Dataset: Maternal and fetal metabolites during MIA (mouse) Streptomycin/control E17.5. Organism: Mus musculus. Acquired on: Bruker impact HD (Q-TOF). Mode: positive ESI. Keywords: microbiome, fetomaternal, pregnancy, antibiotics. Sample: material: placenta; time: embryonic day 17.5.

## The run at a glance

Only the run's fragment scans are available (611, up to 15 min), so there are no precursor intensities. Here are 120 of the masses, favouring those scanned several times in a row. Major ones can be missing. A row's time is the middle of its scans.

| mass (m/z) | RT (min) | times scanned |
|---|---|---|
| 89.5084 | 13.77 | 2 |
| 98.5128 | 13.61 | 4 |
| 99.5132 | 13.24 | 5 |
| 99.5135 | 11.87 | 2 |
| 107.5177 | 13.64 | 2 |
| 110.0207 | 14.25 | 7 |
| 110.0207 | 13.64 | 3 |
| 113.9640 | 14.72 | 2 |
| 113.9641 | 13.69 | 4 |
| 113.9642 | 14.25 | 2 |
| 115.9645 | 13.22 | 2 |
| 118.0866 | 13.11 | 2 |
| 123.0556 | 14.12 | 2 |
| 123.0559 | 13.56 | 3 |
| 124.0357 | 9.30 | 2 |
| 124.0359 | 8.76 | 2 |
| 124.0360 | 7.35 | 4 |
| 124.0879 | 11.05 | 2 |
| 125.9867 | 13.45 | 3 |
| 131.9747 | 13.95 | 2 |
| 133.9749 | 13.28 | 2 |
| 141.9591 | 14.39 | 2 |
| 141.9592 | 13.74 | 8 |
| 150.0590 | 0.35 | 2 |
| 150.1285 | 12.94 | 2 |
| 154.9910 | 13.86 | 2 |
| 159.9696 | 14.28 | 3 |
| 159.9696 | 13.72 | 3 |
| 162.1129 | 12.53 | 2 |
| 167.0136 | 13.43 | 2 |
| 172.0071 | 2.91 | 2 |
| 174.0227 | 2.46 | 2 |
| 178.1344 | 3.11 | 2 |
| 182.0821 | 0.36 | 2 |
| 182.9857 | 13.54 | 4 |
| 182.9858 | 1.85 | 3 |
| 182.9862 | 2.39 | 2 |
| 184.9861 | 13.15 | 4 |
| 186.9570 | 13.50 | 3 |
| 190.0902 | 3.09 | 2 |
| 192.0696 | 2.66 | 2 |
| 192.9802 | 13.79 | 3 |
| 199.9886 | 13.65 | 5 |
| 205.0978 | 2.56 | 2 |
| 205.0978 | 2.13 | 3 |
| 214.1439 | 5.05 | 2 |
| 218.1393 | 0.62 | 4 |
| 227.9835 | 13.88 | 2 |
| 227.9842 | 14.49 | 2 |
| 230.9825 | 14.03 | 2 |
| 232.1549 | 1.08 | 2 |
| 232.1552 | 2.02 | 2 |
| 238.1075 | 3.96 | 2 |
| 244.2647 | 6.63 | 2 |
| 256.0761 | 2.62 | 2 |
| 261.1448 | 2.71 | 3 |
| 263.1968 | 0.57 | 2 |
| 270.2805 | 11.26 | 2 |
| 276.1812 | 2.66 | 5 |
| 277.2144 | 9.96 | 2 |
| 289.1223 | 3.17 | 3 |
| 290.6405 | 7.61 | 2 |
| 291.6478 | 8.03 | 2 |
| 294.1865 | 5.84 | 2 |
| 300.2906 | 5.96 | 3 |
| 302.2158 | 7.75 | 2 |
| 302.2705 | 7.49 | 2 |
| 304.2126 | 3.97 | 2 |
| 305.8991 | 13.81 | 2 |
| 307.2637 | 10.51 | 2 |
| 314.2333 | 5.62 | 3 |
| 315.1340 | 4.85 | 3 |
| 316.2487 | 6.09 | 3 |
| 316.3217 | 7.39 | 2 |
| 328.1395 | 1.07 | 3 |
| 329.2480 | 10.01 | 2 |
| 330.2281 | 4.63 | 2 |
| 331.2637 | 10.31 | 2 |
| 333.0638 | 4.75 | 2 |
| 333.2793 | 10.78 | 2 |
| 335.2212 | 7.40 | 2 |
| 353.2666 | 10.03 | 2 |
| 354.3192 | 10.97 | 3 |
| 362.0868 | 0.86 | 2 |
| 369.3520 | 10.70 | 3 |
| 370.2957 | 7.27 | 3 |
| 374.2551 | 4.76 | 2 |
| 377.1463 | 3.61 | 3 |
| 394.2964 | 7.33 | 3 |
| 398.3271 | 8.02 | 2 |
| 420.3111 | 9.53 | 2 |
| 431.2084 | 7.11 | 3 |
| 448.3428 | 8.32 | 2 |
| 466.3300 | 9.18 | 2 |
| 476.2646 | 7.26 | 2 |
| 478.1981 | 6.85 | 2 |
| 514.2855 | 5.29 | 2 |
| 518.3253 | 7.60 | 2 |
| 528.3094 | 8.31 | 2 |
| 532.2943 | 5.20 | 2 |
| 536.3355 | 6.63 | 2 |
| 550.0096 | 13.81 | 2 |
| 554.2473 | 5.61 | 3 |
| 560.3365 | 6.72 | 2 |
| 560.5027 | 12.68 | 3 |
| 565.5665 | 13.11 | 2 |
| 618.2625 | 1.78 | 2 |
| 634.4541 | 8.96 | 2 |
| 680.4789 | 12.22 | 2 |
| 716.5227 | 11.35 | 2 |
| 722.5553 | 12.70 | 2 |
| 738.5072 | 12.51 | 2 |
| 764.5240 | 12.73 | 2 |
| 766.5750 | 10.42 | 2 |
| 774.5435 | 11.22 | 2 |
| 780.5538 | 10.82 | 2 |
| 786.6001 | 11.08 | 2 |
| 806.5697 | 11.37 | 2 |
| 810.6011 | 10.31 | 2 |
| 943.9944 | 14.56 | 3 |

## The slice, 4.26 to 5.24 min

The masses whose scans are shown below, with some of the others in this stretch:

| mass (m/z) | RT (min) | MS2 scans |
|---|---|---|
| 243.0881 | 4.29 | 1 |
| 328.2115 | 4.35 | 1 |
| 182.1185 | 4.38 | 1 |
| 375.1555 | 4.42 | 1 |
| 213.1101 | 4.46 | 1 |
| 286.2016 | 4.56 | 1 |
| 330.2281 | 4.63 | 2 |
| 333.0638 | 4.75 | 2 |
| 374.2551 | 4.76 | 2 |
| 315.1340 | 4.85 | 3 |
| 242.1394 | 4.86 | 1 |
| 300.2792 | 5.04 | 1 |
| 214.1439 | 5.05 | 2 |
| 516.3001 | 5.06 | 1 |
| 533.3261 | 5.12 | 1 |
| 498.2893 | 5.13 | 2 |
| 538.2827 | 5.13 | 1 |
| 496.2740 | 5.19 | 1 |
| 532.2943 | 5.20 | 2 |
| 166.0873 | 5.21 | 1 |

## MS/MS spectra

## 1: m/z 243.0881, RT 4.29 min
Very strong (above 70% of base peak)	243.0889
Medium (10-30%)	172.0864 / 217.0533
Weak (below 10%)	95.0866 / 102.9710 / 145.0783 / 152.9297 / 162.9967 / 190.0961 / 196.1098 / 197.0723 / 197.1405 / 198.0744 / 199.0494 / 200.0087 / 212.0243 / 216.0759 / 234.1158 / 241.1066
Best ion formula, uncertain: C12H11N4O2+.

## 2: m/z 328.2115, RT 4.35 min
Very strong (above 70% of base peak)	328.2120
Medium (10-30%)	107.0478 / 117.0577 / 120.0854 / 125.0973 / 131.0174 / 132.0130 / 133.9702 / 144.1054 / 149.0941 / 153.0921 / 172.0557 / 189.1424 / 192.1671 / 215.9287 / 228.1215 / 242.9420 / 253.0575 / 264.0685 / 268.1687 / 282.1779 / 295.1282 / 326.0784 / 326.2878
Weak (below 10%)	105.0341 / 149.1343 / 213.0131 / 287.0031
By mass alone: 125.0973 C8H13O+. No confident formula. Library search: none.

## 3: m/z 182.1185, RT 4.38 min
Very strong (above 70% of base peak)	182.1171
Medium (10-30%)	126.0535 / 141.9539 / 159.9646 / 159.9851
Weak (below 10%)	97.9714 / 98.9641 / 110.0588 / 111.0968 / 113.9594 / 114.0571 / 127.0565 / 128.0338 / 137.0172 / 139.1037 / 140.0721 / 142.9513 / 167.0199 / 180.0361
The ion is C10H16NO2+. May be an in-source fragment.

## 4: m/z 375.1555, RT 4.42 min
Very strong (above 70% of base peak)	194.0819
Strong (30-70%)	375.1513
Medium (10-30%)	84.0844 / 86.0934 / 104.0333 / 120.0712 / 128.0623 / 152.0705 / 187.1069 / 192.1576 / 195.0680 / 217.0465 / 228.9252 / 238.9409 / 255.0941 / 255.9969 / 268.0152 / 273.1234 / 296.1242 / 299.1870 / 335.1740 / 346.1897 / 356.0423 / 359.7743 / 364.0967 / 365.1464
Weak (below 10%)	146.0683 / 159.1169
Best ion formula, uncertain: C19H23N2O6+.

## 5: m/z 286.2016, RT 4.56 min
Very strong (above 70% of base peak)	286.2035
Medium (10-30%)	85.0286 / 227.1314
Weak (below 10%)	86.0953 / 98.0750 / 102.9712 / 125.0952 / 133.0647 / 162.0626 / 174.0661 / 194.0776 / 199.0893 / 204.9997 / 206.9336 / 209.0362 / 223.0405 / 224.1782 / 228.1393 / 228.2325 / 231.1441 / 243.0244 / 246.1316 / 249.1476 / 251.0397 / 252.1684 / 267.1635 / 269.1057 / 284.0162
The ion is C15H28NO4+.

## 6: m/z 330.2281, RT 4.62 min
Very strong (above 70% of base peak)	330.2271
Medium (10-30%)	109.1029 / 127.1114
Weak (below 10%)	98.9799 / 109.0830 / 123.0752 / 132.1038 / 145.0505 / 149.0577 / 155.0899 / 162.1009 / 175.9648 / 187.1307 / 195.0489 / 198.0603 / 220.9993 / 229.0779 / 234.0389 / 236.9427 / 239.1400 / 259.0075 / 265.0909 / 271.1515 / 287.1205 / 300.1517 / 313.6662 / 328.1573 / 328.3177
The ion is C17H32NO5+. A better scan would help confirm this.

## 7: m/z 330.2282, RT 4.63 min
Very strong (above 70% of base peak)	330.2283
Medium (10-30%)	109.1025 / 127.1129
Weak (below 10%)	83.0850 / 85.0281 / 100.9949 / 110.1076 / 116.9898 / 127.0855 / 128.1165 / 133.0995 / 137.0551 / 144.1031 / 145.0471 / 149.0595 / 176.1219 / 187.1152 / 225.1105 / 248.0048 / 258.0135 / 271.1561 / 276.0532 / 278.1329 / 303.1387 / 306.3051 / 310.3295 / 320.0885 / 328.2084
Best ion formula, uncertain: C17H32NO5+. A better scan would help confirm this. (p = 0.88).
Annotated peaks: 85.0281: C4H5O2+; 109.1025: C8H13+; 127.1129: C8H15O+; 144.1031: C7H14NO2+ (loss of C10H18O3); 149.0595: C9H9O2+; 271.1561: C14H23O5+ (loss of C3H9N); 330.2283: C17H32NO5+ precursor

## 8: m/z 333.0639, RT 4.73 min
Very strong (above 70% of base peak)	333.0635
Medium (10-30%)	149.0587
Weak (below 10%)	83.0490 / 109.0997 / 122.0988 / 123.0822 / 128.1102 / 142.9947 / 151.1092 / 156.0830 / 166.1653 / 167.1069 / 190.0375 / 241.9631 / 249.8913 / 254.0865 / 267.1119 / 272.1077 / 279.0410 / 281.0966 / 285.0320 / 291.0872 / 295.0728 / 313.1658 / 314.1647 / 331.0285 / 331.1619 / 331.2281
The ion is C12H14N4NaO4S+. Another ion of the same compound would help confirm this.

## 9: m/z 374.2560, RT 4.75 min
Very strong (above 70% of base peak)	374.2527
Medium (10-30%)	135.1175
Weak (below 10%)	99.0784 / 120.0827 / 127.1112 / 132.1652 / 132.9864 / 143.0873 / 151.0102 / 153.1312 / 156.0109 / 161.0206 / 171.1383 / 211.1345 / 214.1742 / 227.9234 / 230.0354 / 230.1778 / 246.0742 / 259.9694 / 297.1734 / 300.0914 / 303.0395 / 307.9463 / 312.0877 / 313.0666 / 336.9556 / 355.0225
By mass alone: 135.1175 C10H15+. No confident formula. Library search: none.

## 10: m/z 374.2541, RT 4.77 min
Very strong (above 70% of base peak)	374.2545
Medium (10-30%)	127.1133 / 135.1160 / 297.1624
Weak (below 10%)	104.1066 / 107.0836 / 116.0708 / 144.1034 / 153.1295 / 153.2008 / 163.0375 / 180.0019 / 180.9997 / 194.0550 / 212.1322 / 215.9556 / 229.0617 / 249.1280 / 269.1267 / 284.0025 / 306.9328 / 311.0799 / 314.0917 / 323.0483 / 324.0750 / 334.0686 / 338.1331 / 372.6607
By mass alone: 144.1034 C7H14NO2+, 116.0708 C5H10NO2+, 104.1066 C5H14NO+. No confident formula. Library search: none.

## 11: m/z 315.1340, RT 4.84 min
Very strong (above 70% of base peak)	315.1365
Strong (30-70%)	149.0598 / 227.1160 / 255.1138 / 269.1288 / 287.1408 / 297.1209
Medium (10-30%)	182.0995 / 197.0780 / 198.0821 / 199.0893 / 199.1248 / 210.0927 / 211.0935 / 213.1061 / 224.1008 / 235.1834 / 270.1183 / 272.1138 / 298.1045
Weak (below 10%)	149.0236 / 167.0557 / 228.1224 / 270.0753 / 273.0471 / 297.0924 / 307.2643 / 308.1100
Ion C17H19N2O4+, likely [M+H]+ of C17H18N2O4; structure open.

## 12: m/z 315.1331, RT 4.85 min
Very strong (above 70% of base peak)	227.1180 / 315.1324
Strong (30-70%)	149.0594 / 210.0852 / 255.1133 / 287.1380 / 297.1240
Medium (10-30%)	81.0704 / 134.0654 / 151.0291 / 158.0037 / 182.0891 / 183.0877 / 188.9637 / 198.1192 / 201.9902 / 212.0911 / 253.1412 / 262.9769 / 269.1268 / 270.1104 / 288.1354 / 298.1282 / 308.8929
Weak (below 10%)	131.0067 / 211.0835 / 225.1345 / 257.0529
Mass differences fit H2O to 297.1240, CO to 287.1380, C2H4O2 to 255.1133. By mass alone: 81.0704 C6H9+. No confident formula. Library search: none.

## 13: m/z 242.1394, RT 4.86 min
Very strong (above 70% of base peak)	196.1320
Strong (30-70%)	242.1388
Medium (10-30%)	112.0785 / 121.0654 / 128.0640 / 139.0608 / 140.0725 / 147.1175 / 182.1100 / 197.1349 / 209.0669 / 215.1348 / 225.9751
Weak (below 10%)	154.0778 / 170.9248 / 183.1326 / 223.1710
Best ion formula, uncertain: C12H20NO4+. A better scan would help confirm this.

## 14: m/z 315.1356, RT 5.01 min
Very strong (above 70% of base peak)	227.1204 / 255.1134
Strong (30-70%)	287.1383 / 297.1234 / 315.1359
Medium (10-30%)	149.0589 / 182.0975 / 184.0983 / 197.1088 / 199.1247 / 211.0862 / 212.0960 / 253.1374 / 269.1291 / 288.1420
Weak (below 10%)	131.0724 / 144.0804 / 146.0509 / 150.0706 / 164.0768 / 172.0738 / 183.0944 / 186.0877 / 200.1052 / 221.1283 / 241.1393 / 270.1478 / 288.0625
Tentatively C=CC1=C(C)C(=O)NC1=Cc1[nH]c(C=O)c(CCC(=O)O)c1C or a related isomer (C17H18N2O4, [M+H]+). (p = 0.51). Class: Tetrapyrroles and derivatives.
Annotated peaks: 182.0975: C13H12N+ (loss of C4H7NO4); 184.0983: C9H14NO3+ (loss of C8H5NO); 197.1088: C13H13N2+ (loss of C4H6O4); 199.1247: C13H15N2+ (loss of C4H4O4); 212.0960: C13H12N2O+•; 255.1134: C15H15N2O2+ (loss of C2H4O2); 269.1291: C16H17N2O2+ (loss of CH2O2); 297.1234: C17H17N2O3+ (loss of H2O); 315.1359: C17H19N2O4+ precursor
Possible structures for C17H18N2O4 [M+H]+ (probability): C=CC1=C(C)C(=O)NC1=Cc1[nH]c(C=O)c(CCC(=O)O)c1C, p=41%; C=CC1=C(C)C(=Cc2[nH]c(C=O)c(CCC(=O)O)c2C)NC1=O, p=23%; none of these, p=36%

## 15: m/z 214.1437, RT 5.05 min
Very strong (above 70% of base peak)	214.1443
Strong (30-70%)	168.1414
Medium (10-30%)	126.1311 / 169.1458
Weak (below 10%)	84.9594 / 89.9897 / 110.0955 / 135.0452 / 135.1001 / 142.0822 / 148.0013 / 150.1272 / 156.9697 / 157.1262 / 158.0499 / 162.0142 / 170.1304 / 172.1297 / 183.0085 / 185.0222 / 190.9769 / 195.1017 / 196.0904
The ion is C11H20NO3+. A better scan would help confirm this.

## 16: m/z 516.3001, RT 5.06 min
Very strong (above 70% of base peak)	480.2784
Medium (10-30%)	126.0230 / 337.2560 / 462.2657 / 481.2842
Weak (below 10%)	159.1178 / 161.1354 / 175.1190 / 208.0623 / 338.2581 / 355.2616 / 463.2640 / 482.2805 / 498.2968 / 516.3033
[M+H]+ of C26H45NO7S: taurohyocholic acid, CC(CCC(=O)NCCS(=O)(=O)O)C1CCC2C3C(O)C(O)C4CC(O)CCC4(C)C3CCC12C, or an isomer much like it. (p = 0.93). Class: Steroids and steroid derivatives.
Annotated peaks: 126.0230: C2H8NO3S+; 159.1178: C12H15+; 208.0623: C10H10NO4+; 480.2784: C26H42NO5S+ (loss of 2 H2O); 516.3033: C26H46NO7S+ precursor
Possible structures for C26H45NO7S [M+H]+ (probability): taurohyocholic acid, CC(CCC(=O)NCCS(=O)(=O)O)C1CCC2C3C(O)C(O)C4CC(O)CCC4(C)C3CCC12C, p=40%; CC(CCC(=O)NCCS(=O)(=O)O)C1CCC2C3CC(O)C4CC(O)CCC4(C)C3CC(O)C12C, p=7%; CC(CCC(=O)NCCS(=O)(=O)O)C1CCC2C3(O)CCC4CC(O)CCC4(C)C3CC(O)C12C, p=5%; none of these, p=48%

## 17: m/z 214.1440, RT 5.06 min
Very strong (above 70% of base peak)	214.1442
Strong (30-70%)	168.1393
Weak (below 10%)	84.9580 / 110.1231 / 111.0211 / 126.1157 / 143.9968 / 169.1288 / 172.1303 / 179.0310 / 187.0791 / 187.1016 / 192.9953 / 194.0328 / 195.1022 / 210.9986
Best ion formula, uncertain: C11H20NO3+.

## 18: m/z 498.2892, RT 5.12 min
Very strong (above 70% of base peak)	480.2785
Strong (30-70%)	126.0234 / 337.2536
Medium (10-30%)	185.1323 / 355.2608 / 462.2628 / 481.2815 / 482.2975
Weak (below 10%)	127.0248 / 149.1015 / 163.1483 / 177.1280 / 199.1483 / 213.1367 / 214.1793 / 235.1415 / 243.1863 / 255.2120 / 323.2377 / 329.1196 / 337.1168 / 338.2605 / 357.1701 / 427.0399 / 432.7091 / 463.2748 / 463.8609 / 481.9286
Appears at about the same time as scan 16, and together they fit one molecule, C26H45NO7S, as [M+H]+ there and [M+H-H2O]+ here. So this ion is probably C26H44NO6S+.
Annotated peaks: 126.0234: C2H8NO3S+; 163.1483: C12H19+; 177.1280: C12H17O+; 199.1483: C15H19+; 255.2120: C19H27+; 323.2377: C23H31O+; 337.2536: C24H33O+; 480.2785: C26H42NO5S+ (loss of H2O)

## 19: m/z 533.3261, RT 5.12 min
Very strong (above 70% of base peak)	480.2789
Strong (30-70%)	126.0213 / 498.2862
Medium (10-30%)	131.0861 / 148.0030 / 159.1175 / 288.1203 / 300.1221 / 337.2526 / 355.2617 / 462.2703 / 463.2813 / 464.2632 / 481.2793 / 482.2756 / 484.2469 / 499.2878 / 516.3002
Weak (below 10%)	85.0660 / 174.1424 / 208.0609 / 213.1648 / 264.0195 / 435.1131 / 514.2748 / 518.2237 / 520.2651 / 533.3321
Elutes with scan 16, and together they fit one molecule, C26H45NO7S, as [M+H]+ there and [M+NH4]+ here. Tentatively taurohyocholic acid, CC(CCC(=O)NCCS(=O)(=O)O)C1CCC2C3C(O)C(O)C4CC(O)CCC4(C)C3CCC12C or a related isomer (C26H45NO7S, [M+NH4]+). (p = 0.53). Class: Steroids and steroid derivatives.
Annotated peaks: 85.0660: C5H9O+; 131.0861: C10H11+; 159.1175: C12H15+; 208.0609: C10H10NO4+; 213.1648: C16H21+; 264.0195: C8H10NO7S+; 300.1221: C14H20O7+•; 355.2617: C19H35N2O4+ (loss of C7H14O3S); 462.2703: C26H40NO4S+; 464.2632: C26H40O5S+•; 480.2789: C26H42NO5S+ (loss of 2 H2O + NH3); 516.3002: C26H46NO7S+ (loss of NH3); 533.3321: C26H49N2O7S+ precursor
Possible structures for C26H45NO7S [M+NH4]+ (probability): taurohyocholic acid, CC(CCC(=O)NCCS(=O)(=O)O)C1CCC2C3C(O)C(O)C4CC(O)CCC4(C)C3CCC12C, p=11%; none of these, p=89%

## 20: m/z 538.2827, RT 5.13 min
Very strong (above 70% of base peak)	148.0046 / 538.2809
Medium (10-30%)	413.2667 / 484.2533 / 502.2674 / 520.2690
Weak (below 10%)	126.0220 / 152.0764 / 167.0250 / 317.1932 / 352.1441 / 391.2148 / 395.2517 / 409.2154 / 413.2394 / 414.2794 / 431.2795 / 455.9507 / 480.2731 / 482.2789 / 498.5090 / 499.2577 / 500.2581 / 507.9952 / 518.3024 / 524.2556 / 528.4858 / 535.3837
Elutes with scan 16, and the two masses fit one molecule, C26H45NO7S, as [M+H]+ there and [M+Na]+ here. That would make the ion C26H45NNaO7S+.
Annotated peaks: 126.0220: C2H8NO3S+; 352.1441: C14H26NO7S+ (loss of C12H19Na); 413.2394: C22H37O5S+ (loss of C4H8NNaO2); 413.2667: C24H38NaO4+ (loss of C2H7NO3S); 538.2809: C26H45NNaO7S+ precursor
Possible structures for C26H45NO7S [M+Na]+ (probability): taurohyocholic acid, CC(CCC(=O)NCCS(=O)(=O)O)C1CCC2C3C(O)C(O)C4CC(O)CCC4(C)C3CCC12C, p=7%; CC(CCC(=O)NCCS(=O)(=O)O)C1CCC2C3CC(O)C4CC(O)CCC4(C)C3CC(O)C12C, p=5%; none of these, p=88%

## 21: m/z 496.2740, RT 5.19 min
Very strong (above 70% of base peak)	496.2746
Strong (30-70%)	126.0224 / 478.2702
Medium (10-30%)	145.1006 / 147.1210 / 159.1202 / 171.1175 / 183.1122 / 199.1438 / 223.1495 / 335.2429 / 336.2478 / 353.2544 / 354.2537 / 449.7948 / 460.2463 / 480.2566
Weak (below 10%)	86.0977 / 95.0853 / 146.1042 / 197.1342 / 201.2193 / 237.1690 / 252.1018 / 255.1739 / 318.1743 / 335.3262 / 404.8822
The ion is C26H42NO6S+.

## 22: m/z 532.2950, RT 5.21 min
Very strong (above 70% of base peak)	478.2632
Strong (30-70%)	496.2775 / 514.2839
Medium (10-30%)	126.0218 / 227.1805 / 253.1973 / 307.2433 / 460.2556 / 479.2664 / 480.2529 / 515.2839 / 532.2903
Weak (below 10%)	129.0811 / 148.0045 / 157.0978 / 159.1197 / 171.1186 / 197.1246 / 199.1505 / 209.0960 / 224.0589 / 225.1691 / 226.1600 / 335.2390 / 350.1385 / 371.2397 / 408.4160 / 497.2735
Tentatively CC(CC(O)C(=O)NCCS(=O)(=O)O)C1CCC2C3C(O)CC4CC(O)CCC4(C)C3CC(O)C12C or a related isomer (C26H45NO8S, [M+H]+). (p = 0.50). Class: Steroids and steroid derivatives.
Annotated peaks: 126.0218: C2H8NO3S+; 171.1186: C13H15+; 209.0960: C15H13O+; 224.0589: C7H14NO5S+; 225.1691: C14H25S+; 226.1600: C16H20N+; 227.1805: C17H23+; 253.1973: C19H25+; 307.2433: C23H31+; 335.2390: C24H31O+; 460.2556: C26H38NO4S+; 478.2632: C26H40NO5S+ (loss of 3 H2O); 496.2775: C26H42NO6S+ (loss of 2 H2O); 514.2839: C26H44NO7S+ (loss of H2O); 532.2903: C26H46NO8S+ precursor
Possible structures for C26H45NO8S [M+H]+ (probability): CC(CC(O)C(=O)NCCS(=O)(=O)O)C1CCC2C3C(O)CC4CC(O)CCC4(C)C3CC(O)C12C, p=17%; CC(CC(O)C(=O)NCCS(=O)(=O)O)C1CC(O)C2C3C(O)CC4CC(O)CCC4(C)C3CCC12C, p=3%; none of these, p=80%

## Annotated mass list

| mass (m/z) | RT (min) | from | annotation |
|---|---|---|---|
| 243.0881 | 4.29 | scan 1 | tentatively C12H11N4O2+ |
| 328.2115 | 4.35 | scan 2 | unassigned |
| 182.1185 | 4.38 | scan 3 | probably C10H16NO2+ |
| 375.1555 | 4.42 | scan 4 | tentatively C19H23N2O6+ |
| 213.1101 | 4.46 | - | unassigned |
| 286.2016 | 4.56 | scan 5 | probably C15H28NO4+ |
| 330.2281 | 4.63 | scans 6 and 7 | probably C17H32NO5+ |
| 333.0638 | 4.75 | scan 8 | probably C12H14N4NaO4S+ |
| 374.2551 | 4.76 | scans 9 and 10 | unassigned |
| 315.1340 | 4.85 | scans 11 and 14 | tentatively C=CC1=C(C)C(=O)NC1=Cc1[nH]c(C=O)c(CCC(=O)O)c1C or an isomer, C17H18N2O4 [M+H]+ |
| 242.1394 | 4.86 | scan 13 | tentatively C12H20NO4+ |
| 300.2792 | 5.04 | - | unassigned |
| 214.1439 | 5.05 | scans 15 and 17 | probably C11H20NO3+ |
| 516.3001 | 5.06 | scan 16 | taurohyocholic acid or an isomer, C26H45NO7S [M+H]+ |
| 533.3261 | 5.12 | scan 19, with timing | probably [M+NH4]+ of the molecule that gives 516.3001 (taurohyocholic acid or an isomer) |
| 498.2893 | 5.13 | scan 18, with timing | probably [M+H-H2O]+ of the molecule that gives 516.3001 (taurohyocholic acid or an isomer) |
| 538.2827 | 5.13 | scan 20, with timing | probably [M+Na]+ of the molecule that gives 516.3001 (taurohyocholic acid or an isomer) |
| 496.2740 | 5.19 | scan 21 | probably C26H42NO6S+ |
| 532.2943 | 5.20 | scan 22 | tentatively CC(CC(O)C(=O)NCCS(=O)(=O)O)C1CCC2C3C(O)CC4CC(O)CCC4(C)C3CC(O)C12C or an isomer, C26H45NO8S [M+H]+ |
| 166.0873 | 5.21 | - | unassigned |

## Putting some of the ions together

- At 5.06 min, 4 masses probably come from one molecule, taurohyocholic acid or an isomer (C26H45NO7S): 516.3001 [M+H]+, 538.2827 [M+Na]+, 533.3261 [M+NH4]+ and 498.2893 [M+H-H2O]+.